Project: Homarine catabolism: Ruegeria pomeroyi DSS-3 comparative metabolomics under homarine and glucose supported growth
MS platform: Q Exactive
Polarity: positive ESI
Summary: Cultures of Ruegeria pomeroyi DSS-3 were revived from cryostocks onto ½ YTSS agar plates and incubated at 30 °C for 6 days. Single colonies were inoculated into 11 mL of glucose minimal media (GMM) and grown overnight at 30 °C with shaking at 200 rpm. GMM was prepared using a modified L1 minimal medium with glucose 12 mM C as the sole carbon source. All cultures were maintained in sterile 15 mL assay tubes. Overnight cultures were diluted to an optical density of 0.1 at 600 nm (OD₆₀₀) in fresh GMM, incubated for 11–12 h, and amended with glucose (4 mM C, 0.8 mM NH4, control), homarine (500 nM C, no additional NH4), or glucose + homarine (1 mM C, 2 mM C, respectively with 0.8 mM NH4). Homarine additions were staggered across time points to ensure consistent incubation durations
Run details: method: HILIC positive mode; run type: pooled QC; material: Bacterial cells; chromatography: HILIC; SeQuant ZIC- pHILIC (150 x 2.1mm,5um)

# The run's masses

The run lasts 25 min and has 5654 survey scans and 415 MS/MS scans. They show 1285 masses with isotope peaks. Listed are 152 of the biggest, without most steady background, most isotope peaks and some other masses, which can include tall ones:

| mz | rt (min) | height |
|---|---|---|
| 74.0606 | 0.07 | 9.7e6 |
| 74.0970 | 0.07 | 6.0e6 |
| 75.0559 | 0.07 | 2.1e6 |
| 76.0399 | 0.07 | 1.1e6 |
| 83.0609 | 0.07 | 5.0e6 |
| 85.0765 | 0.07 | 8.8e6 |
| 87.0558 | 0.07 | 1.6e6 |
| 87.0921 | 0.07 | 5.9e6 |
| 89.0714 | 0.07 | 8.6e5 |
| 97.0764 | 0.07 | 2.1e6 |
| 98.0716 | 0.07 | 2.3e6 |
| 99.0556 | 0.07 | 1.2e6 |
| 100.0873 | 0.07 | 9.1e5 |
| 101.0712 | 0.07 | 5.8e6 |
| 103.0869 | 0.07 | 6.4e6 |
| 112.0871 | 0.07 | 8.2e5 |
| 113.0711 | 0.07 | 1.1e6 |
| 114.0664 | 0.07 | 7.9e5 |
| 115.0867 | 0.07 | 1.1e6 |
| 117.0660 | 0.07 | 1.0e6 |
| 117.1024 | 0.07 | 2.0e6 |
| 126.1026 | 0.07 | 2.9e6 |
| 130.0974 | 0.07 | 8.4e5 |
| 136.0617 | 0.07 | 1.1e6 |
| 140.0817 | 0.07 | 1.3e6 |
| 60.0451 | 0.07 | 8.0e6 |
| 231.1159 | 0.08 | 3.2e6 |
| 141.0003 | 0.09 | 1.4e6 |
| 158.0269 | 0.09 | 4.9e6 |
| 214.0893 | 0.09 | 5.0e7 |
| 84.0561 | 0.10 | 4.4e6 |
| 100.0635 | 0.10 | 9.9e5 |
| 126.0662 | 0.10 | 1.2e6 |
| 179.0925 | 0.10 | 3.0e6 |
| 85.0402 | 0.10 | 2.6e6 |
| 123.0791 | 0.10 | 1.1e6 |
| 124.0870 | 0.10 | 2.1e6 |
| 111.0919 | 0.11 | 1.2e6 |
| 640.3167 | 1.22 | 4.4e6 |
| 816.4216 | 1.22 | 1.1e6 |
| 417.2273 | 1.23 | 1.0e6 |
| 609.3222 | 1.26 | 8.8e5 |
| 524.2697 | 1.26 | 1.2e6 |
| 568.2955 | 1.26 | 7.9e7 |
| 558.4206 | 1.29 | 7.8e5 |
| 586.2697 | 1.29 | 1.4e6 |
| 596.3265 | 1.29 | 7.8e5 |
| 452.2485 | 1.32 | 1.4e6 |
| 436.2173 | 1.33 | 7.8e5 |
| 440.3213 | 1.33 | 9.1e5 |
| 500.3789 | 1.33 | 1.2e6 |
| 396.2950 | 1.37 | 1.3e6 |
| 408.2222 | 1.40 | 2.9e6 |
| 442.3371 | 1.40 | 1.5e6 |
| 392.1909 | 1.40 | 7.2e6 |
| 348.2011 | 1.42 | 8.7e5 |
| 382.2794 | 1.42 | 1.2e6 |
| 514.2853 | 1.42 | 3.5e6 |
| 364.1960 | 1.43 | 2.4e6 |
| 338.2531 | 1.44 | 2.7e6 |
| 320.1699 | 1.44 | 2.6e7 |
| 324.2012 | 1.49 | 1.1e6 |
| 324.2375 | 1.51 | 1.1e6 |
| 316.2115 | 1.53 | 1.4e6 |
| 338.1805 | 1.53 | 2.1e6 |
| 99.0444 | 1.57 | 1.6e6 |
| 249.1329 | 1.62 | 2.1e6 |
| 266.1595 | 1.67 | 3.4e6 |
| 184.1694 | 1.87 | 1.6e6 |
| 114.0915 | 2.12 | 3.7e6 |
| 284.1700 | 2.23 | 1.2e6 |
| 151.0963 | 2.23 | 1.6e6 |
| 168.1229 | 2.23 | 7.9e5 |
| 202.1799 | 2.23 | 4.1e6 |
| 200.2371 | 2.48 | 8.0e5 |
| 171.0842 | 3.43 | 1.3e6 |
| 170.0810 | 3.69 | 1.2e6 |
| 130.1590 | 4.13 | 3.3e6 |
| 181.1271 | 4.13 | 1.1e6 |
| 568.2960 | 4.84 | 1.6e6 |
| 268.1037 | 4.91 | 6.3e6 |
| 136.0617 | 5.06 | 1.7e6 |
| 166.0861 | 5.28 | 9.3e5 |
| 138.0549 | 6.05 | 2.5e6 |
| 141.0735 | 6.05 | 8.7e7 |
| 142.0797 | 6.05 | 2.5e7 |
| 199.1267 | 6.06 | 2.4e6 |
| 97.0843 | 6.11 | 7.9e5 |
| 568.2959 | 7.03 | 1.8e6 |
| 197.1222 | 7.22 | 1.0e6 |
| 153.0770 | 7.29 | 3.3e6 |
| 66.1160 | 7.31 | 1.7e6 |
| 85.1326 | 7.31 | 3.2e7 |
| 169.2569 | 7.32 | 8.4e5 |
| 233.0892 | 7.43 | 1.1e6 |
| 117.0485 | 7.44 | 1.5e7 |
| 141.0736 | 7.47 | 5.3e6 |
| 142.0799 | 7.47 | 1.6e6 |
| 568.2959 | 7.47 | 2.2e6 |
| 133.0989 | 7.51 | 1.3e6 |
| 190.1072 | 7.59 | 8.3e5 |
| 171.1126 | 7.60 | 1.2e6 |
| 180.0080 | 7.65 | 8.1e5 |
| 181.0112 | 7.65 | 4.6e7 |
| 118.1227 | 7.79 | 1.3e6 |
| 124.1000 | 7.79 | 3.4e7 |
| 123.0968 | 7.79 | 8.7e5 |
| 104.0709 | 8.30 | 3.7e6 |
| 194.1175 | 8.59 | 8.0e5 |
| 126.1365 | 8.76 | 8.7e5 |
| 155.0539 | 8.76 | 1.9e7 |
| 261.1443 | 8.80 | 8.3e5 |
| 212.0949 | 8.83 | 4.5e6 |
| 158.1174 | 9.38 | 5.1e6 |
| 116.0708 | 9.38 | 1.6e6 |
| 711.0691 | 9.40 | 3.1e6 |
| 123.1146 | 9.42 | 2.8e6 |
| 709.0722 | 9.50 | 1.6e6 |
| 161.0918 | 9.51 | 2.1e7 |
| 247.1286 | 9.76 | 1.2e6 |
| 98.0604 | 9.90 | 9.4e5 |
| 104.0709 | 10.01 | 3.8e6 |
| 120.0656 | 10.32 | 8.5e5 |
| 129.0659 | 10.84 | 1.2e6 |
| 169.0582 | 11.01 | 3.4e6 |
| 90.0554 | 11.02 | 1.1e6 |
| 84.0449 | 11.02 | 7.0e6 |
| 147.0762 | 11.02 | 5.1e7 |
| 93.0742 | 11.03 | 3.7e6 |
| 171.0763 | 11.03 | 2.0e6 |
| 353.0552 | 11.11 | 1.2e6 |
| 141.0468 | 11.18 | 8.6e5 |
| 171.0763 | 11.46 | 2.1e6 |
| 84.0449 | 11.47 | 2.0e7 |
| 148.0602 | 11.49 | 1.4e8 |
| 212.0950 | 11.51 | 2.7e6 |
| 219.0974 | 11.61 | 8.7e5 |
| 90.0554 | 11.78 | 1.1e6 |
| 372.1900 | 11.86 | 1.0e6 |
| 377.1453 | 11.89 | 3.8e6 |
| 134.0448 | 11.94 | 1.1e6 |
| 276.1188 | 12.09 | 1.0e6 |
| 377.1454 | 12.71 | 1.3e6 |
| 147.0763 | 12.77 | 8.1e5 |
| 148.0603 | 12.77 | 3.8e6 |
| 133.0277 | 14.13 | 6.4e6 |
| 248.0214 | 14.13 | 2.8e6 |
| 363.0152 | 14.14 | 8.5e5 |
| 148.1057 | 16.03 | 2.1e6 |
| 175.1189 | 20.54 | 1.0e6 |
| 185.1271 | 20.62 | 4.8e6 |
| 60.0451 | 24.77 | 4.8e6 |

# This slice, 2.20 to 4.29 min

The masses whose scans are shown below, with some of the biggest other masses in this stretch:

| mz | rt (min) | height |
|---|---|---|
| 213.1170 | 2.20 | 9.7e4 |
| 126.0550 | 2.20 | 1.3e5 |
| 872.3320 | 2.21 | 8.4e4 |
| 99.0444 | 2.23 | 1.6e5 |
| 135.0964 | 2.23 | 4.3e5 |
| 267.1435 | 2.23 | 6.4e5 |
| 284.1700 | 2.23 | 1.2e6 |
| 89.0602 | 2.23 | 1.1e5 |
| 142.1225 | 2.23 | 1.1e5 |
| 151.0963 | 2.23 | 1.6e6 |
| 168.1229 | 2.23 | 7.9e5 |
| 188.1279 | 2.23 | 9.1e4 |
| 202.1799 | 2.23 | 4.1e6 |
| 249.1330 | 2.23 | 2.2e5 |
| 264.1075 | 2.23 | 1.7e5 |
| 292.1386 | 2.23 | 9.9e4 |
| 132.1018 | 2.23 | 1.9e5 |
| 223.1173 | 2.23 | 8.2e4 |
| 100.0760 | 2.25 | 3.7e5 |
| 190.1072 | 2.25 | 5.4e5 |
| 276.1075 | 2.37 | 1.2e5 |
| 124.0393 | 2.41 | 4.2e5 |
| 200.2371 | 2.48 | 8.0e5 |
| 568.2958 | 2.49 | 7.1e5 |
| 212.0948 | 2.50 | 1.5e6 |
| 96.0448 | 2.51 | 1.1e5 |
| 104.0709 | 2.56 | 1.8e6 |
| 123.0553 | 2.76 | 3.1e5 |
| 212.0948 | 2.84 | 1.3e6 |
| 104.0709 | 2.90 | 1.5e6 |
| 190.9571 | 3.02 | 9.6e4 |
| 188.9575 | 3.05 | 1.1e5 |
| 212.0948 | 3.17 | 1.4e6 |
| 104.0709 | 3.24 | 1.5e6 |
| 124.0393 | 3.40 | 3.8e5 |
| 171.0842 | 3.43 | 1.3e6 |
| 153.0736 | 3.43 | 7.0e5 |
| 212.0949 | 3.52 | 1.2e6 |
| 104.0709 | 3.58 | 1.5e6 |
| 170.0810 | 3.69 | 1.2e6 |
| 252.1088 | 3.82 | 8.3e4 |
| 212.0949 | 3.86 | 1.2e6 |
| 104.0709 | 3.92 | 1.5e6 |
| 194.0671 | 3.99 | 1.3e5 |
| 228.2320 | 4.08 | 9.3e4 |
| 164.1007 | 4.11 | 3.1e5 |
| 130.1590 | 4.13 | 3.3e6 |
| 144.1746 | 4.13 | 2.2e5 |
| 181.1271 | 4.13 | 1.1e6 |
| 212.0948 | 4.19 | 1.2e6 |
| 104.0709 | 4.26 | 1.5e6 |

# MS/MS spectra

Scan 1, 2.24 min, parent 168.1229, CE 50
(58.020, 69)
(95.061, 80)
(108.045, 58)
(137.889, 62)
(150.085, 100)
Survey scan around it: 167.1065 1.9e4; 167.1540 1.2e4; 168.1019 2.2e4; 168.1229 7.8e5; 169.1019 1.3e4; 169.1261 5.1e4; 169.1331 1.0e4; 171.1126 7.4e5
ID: The ion is C6H18NO4+. This ion alone may not settle the call. Much of the strong signal is not assigned to this ion.

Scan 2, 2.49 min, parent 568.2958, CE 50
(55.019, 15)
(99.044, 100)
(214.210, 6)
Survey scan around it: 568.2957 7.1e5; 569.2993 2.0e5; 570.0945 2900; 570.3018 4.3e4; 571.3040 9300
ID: Likely formula C25H42O13 ([M+NH4]+, ion C25H46NO13+). Confidence 0.86.

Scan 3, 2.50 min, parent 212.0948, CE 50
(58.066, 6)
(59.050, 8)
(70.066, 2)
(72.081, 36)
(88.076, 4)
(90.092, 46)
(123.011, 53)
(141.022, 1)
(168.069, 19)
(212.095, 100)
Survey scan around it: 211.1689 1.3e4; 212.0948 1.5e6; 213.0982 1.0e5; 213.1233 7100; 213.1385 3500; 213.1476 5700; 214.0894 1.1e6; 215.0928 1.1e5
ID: The ion is C7H18NO4S+. Confidence 1.00.

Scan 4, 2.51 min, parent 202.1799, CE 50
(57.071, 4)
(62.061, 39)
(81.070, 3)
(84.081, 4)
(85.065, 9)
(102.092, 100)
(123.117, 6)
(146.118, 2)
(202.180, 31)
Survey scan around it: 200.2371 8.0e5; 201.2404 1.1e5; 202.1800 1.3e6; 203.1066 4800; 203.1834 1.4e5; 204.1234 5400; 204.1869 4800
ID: Putatively 4-Hydroxy-1-(2-hydroxyethyl)-2,2,6,6-tetramethylpiperidine (C11H23NO2, [M+H]+): C1C(O)CC(C)(C)N(CCO)C1(C)C

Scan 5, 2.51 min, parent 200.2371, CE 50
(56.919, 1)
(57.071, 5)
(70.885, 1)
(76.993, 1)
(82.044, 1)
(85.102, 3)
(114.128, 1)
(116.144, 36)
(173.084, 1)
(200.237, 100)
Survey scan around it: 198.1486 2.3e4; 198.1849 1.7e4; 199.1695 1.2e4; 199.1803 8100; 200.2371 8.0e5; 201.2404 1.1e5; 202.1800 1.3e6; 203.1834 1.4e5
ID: The ion is C13H30N+. Confidence 1.00. Likely class: Organonitrogen compounds.

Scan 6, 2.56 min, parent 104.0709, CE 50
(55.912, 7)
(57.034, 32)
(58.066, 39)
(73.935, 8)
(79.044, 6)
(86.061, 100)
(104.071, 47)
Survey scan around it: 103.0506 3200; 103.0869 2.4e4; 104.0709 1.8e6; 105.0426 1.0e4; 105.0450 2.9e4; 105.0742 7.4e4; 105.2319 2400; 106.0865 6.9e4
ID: Neutral losses: H2O to 86.061, CH2O2 to 58.066. Tentatively 3-aminoisobutanoic acid, CC(CN)C(=O)O (C4H9NO2, [M+H]+). Confidence 0.61.
Possible structures for C4H9NO2 [M+H]+ (probability):
  3-aminoisobutanoic acid, CC(CN)C(=O)O, p=0.61
  other, p=0.39

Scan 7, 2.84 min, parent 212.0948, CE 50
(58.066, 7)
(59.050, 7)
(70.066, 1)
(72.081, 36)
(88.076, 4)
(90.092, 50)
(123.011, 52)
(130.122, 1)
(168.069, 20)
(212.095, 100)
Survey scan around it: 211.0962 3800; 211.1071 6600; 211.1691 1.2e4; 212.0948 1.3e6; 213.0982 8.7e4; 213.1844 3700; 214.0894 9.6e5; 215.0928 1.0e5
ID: The ion is C7H18NO4S+. Confidence 1.00.

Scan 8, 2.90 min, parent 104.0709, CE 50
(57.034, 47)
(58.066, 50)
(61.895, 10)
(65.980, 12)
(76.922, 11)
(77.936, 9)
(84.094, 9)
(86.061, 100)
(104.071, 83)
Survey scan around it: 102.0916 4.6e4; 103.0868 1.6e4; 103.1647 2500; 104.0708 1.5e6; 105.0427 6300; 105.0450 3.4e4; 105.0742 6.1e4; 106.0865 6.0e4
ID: Neutral losses: H2O to 86.061, CH2O2 to 58.066. Tentatively 3-aminoisobutanoic acid, CC(CN)C(=O)O (C4H9NO2, [M+H]+). Confidence 0.60.
Possible structures for C4H9NO2 [M+H]+ (probability):
  3-aminoisobutanoic acid, CC(CN)C(=O)O, p=0.60
  other, p=0.40

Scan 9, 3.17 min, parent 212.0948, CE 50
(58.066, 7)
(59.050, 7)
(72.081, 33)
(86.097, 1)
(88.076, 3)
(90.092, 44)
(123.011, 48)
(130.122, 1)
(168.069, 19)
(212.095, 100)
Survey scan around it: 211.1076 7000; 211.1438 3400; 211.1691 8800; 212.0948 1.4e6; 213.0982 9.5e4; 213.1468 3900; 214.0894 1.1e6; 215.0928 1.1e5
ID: The ion is C7H18NO4S+. Confidence 1.00.

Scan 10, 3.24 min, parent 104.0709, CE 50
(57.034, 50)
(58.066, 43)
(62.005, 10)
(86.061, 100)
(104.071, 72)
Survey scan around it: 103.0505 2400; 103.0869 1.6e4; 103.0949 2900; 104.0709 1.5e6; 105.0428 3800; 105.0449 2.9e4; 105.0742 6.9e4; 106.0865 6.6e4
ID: Neutral losses: H2O to 86.061, CH2O2 to 58.066. Tentatively 3-aminoisobutanoic acid, CC(CN)C(=O)O (C4H9NO2, [M+H]+). Confidence 0.62.
Possible structures for C4H9NO2 [M+H]+ (probability):
  3-aminoisobutanoic acid, CC(CN)C(=O)O, p=0.62
  other, p=0.38

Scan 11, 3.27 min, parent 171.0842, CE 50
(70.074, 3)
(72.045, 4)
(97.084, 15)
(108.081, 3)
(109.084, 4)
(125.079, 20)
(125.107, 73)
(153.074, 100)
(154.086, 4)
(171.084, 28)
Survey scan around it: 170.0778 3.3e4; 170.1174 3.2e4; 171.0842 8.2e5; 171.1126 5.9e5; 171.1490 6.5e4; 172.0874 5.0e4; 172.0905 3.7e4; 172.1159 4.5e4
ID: Neutral losses: H2O to 153.074, CH2O2 to 125.079, C2H2O3 to 97.084. By mass alone: 125.107 C7H13N2+. Formula: undetermined. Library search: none.

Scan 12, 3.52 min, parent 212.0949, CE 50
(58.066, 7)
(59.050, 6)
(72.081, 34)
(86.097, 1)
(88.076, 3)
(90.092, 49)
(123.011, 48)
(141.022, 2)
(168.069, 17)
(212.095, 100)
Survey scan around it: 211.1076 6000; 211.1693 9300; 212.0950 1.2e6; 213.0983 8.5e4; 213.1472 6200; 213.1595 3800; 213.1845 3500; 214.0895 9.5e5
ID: The ion is C7H18NO4S+. Confidence 1.00.

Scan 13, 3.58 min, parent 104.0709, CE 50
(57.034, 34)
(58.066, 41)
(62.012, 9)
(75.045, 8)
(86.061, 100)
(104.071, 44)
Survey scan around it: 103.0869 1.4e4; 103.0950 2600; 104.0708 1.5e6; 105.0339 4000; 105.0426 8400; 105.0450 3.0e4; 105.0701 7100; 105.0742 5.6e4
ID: Neutral losses: H2O to 86.061, CH2O2 to 58.066. Tentatively 3-aminoisobutanoic acid, CC(CN)C(=O)O (C4H9NO2, [M+H]+). Confidence 0.62.
Possible structures for C4H9NO2 [M+H]+ (probability):
  3-aminoisobutanoic acid, CC(CN)C(=O)O, p=0.62
  other, p=0.38

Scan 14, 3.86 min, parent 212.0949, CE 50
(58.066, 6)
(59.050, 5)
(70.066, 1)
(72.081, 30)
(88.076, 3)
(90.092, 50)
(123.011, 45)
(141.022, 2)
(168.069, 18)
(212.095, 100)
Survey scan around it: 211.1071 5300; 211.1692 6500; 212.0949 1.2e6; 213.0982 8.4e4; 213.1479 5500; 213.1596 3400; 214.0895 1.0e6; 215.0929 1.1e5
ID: The ion is C7H18NO4S+. Confidence 1.00.

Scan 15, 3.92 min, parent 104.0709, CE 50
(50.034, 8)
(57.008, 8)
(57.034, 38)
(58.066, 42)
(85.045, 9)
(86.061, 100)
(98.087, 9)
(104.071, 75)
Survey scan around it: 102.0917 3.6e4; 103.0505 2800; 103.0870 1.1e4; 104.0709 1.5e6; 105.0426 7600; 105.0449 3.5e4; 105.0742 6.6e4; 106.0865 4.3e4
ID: Neutral losses: H2O to 86.061, CH2O2 to 58.066. Tentatively 3-aminoisobutanoic acid, CC(CN)C(=O)O (C4H9NO2, [M+H]+). Confidence 0.61.
Possible structures for C4H9NO2 [M+H]+ (probability):
  3-aminoisobutanoic acid, CC(CN)C(=O)O, p=0.61
  other, p=0.39

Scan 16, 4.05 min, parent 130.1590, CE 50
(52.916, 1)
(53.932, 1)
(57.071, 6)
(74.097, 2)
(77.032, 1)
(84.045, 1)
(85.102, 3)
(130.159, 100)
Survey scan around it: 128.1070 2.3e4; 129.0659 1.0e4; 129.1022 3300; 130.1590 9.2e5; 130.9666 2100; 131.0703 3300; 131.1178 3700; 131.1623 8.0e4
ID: The ion is C8H20N+. Confidence 1.00.

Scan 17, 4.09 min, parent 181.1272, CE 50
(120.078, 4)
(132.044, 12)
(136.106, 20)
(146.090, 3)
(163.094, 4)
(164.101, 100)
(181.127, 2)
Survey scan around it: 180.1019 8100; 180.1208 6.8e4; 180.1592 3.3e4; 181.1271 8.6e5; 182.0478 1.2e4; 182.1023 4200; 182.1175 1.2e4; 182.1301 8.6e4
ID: Neutral losses: NH3 to 164.101, CH3NO to 136.106. Formula: undetermined. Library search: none.

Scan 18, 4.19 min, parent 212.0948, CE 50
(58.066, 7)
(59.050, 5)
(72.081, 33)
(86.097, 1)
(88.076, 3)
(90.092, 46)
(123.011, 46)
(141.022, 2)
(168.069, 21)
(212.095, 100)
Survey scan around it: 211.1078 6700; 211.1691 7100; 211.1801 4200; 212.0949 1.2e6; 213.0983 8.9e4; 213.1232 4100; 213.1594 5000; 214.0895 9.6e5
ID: The ion is C7H18NO4S+. Confidence 1.00.

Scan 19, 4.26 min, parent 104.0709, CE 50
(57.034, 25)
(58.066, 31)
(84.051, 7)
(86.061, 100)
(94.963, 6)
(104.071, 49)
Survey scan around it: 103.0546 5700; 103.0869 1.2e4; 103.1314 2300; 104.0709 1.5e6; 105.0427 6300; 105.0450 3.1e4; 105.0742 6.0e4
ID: Neutral losses: H2O to 86.061, CH2O2 to 58.066. Tentatively 3-aminoisobutanoic acid, CC(CN)C(=O)O (C4H9NO2, [M+H]+). Confidence 0.62.
Possible structures for C4H9NO2 [M+H]+ (probability):
  3-aminoisobutanoic acid, CC(CN)C(=O)O, p=0.62
  other, p=0.38

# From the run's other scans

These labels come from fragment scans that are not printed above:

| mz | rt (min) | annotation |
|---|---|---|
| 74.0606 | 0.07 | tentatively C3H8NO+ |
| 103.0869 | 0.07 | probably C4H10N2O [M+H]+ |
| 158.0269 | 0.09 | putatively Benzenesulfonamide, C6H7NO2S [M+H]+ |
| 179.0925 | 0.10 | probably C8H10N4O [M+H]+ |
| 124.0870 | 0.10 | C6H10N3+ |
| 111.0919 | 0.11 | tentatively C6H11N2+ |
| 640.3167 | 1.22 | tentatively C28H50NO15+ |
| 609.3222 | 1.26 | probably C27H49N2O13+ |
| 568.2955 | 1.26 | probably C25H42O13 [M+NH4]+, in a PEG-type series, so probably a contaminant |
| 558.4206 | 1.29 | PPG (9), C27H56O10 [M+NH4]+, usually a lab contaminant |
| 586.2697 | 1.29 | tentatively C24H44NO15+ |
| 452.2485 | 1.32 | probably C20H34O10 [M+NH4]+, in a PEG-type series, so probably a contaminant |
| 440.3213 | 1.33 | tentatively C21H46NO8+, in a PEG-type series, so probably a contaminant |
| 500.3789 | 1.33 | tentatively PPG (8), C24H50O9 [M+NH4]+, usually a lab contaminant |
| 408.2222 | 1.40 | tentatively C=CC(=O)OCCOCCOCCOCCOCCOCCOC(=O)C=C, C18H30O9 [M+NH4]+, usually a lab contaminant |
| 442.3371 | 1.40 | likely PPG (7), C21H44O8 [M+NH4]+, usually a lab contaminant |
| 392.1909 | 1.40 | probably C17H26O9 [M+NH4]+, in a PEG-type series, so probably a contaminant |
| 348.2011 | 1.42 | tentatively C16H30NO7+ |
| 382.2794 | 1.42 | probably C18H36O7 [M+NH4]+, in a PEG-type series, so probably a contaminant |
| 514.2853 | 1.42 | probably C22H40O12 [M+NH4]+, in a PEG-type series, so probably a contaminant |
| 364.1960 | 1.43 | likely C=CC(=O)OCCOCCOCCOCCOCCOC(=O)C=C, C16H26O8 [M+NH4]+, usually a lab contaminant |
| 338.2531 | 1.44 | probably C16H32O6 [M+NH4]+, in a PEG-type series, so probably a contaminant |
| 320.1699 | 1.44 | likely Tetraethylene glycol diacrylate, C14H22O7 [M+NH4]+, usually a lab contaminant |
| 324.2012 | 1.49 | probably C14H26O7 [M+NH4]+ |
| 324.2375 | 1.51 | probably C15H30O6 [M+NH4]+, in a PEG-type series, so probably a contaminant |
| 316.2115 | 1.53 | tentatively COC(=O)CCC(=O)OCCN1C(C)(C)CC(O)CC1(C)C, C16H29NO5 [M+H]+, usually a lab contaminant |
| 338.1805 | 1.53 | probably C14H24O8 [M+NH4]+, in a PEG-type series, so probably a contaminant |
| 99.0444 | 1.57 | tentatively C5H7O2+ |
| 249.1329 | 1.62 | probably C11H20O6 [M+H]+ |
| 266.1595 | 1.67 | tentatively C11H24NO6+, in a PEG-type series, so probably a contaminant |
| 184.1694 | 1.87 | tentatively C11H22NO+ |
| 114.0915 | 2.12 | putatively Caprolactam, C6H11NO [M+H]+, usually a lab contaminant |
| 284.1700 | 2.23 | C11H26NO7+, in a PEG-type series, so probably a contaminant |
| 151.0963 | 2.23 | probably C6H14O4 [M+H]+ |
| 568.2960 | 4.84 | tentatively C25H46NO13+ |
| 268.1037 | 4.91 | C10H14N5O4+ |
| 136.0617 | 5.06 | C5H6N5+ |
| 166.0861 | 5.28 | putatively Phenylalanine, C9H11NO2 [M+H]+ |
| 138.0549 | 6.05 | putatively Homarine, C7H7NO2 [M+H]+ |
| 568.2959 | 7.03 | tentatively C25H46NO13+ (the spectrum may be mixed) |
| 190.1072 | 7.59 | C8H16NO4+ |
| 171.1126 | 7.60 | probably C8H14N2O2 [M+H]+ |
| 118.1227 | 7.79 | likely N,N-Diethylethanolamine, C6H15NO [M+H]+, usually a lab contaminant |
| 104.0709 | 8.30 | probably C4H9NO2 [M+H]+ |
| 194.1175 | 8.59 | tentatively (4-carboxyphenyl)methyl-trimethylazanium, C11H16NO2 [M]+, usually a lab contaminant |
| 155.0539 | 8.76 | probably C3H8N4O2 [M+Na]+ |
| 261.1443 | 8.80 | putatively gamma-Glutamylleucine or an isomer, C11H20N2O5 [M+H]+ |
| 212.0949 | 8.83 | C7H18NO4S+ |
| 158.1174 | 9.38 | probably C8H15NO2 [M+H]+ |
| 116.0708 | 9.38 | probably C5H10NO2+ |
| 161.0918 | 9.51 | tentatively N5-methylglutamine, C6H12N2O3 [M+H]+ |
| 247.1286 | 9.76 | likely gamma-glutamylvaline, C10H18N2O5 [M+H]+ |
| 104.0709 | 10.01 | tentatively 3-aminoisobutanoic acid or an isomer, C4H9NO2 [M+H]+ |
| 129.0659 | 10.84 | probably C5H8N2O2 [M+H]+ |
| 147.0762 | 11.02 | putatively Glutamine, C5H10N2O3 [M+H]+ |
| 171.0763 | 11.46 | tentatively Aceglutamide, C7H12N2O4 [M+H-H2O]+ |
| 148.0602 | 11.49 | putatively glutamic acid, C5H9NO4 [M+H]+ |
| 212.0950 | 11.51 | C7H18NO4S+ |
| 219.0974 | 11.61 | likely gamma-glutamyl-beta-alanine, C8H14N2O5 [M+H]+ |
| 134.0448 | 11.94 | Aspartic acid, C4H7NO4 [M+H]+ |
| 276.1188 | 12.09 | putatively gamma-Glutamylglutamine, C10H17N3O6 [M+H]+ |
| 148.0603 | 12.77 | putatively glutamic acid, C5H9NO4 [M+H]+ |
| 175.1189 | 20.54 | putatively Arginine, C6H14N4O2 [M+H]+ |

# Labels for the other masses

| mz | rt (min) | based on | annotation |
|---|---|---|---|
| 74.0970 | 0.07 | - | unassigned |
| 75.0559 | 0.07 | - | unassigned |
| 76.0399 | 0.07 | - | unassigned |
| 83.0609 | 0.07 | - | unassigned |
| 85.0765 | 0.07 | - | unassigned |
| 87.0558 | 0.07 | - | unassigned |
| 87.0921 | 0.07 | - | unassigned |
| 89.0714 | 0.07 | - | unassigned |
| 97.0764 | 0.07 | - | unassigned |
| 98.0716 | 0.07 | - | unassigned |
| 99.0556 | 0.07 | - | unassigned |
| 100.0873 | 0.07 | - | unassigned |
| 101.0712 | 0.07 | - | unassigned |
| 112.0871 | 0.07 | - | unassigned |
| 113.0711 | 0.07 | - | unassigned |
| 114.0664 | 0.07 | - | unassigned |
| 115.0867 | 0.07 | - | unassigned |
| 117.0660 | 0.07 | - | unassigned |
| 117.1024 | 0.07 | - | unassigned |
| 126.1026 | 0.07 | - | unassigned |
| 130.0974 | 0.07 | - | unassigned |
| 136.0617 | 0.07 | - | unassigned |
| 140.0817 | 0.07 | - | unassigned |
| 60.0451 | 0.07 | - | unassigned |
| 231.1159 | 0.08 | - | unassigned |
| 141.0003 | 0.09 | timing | probably [M+H-NH3]+ of the molecule that gives 158.0269 (putatively Benzenesulfonamide) |
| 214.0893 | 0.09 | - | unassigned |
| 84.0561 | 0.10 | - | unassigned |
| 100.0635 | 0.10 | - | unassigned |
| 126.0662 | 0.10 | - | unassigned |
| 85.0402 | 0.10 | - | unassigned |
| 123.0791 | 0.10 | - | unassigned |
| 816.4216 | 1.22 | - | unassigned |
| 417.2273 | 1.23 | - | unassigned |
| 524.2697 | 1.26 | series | probably a PEG-type polymer or detergent, one of a series 44.026 Da apart in neutral mass |
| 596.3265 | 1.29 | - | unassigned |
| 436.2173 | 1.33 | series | probably a PEG-type polymer or detergent, one of a series 44.026 Da apart in neutral mass |
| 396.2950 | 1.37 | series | probably a PEG-type polymer or detergent, one of a series 44.026 Da apart in neutral mass |
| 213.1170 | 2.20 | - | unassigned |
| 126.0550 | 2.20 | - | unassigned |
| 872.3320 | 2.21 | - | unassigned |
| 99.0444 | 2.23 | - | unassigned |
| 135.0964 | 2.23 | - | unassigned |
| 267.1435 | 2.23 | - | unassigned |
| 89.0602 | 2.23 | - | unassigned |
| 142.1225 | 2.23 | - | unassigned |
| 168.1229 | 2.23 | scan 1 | probably C6H18NO4+ (the spectrum may be mixed) |
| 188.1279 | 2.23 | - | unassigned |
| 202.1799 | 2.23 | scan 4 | putatively 4-Hydroxy-1-(2-hydroxyethyl)-2,2,6,6-tetramethylpiperidine, C11H23NO2 [M+H]+, usually a lab contaminant |
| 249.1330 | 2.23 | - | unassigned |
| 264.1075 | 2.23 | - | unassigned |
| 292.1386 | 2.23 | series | probably a PEG-type polymer or detergent, one of a series 44.026 Da apart in neutral mass |
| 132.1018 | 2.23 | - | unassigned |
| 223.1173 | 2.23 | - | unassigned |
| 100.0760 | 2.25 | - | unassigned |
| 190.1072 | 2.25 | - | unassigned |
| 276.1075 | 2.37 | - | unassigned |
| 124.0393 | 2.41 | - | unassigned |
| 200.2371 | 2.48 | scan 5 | C13H30N+ |
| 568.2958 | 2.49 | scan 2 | probably C25H42O13 [M+NH4]+ |
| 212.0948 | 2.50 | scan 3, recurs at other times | C7H18NO4S+ (perhaps background, or a peak's tail) |
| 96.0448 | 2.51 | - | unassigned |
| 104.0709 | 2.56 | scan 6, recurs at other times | tentatively 3-aminoisobutanoic acid, C4H9NO2 [M+H]+ (perhaps background, or a peak's tail) |
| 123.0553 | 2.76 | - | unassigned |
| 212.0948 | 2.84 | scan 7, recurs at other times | C7H18NO4S+ (perhaps background, or a peak's tail) |
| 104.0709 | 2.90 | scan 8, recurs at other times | tentatively 3-aminoisobutanoic acid, C4H9NO2 [M+H]+ (perhaps background, or a peak's tail) |
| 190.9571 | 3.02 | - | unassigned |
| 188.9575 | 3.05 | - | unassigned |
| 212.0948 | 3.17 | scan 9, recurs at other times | C7H18NO4S+ (perhaps background, or a peak's tail) |
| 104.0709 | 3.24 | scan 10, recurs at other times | tentatively 3-aminoisobutanoic acid, C4H9NO2 [M+H]+ (perhaps background, or a peak's tail) |
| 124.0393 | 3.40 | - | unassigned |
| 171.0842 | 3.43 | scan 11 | unassigned |
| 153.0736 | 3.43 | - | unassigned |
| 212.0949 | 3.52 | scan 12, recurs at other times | C7H18NO4S+ (perhaps background, or a peak's tail) |
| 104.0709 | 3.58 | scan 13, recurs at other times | tentatively 3-aminoisobutanoic acid, C4H9NO2 [M+H]+ (perhaps background, or a peak's tail) |
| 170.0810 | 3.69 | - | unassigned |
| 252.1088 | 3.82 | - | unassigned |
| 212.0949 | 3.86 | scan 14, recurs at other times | C7H18NO4S+ (perhaps background, or a peak's tail) |
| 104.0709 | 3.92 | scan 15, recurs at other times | tentatively 3-aminoisobutanoic acid, C4H9NO2 [M+H]+ (perhaps background, or a peak's tail) |
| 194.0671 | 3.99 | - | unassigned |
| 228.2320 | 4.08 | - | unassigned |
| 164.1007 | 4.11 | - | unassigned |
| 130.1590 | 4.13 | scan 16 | C8H20N+ |
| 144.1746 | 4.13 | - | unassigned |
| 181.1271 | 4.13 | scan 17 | unassigned |
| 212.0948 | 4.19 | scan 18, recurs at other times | C7H18NO4S+ (perhaps background, or a peak's tail) |
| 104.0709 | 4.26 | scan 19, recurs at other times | tentatively 3-aminoisobutanoic acid, C4H9NO2 [M+H]+ (perhaps background, or a peak's tail) |
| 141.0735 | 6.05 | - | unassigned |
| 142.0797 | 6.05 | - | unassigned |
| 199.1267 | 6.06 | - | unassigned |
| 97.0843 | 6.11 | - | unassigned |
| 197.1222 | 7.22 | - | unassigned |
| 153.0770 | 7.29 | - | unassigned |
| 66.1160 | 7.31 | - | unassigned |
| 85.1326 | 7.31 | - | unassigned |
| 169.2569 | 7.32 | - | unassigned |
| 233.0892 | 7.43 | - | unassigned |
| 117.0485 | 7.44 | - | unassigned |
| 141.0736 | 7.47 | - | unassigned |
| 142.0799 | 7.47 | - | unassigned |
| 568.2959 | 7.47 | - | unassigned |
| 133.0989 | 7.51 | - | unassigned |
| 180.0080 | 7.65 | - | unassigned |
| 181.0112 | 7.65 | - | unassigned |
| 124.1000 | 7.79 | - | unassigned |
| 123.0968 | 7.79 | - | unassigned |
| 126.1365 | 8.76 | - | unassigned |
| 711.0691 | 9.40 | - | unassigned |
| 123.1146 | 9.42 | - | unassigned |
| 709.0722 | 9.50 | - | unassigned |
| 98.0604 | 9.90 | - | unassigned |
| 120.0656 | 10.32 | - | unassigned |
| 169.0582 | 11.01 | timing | probably [M+Na]+ of the molecule that gives 147.0762 (putatively Glutamine) |
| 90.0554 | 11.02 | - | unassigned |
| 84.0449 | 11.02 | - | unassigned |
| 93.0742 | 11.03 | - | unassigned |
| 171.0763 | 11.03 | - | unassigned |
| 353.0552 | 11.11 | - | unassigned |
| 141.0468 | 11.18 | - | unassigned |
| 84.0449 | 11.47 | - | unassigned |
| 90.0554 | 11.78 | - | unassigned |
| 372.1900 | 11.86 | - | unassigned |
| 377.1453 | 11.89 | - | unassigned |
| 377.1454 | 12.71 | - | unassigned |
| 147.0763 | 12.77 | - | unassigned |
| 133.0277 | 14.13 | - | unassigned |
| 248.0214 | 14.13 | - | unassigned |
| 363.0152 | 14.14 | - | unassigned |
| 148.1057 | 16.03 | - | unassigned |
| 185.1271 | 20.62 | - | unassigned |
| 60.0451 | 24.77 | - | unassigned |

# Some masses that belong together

- At 0.09 min, 2 masses probably come from one molecule, putatively Benzenesulfonamide (C6H7NO2S): 158.0269 [M+H]+ and 141.0003 [M+H-NH3]+.
- At 11.02 min, 2 masses probably come from one molecule, putatively Glutamine (C5H10N2O3): 147.0762 [M+H]+ and 169.0582 [M+Na]+.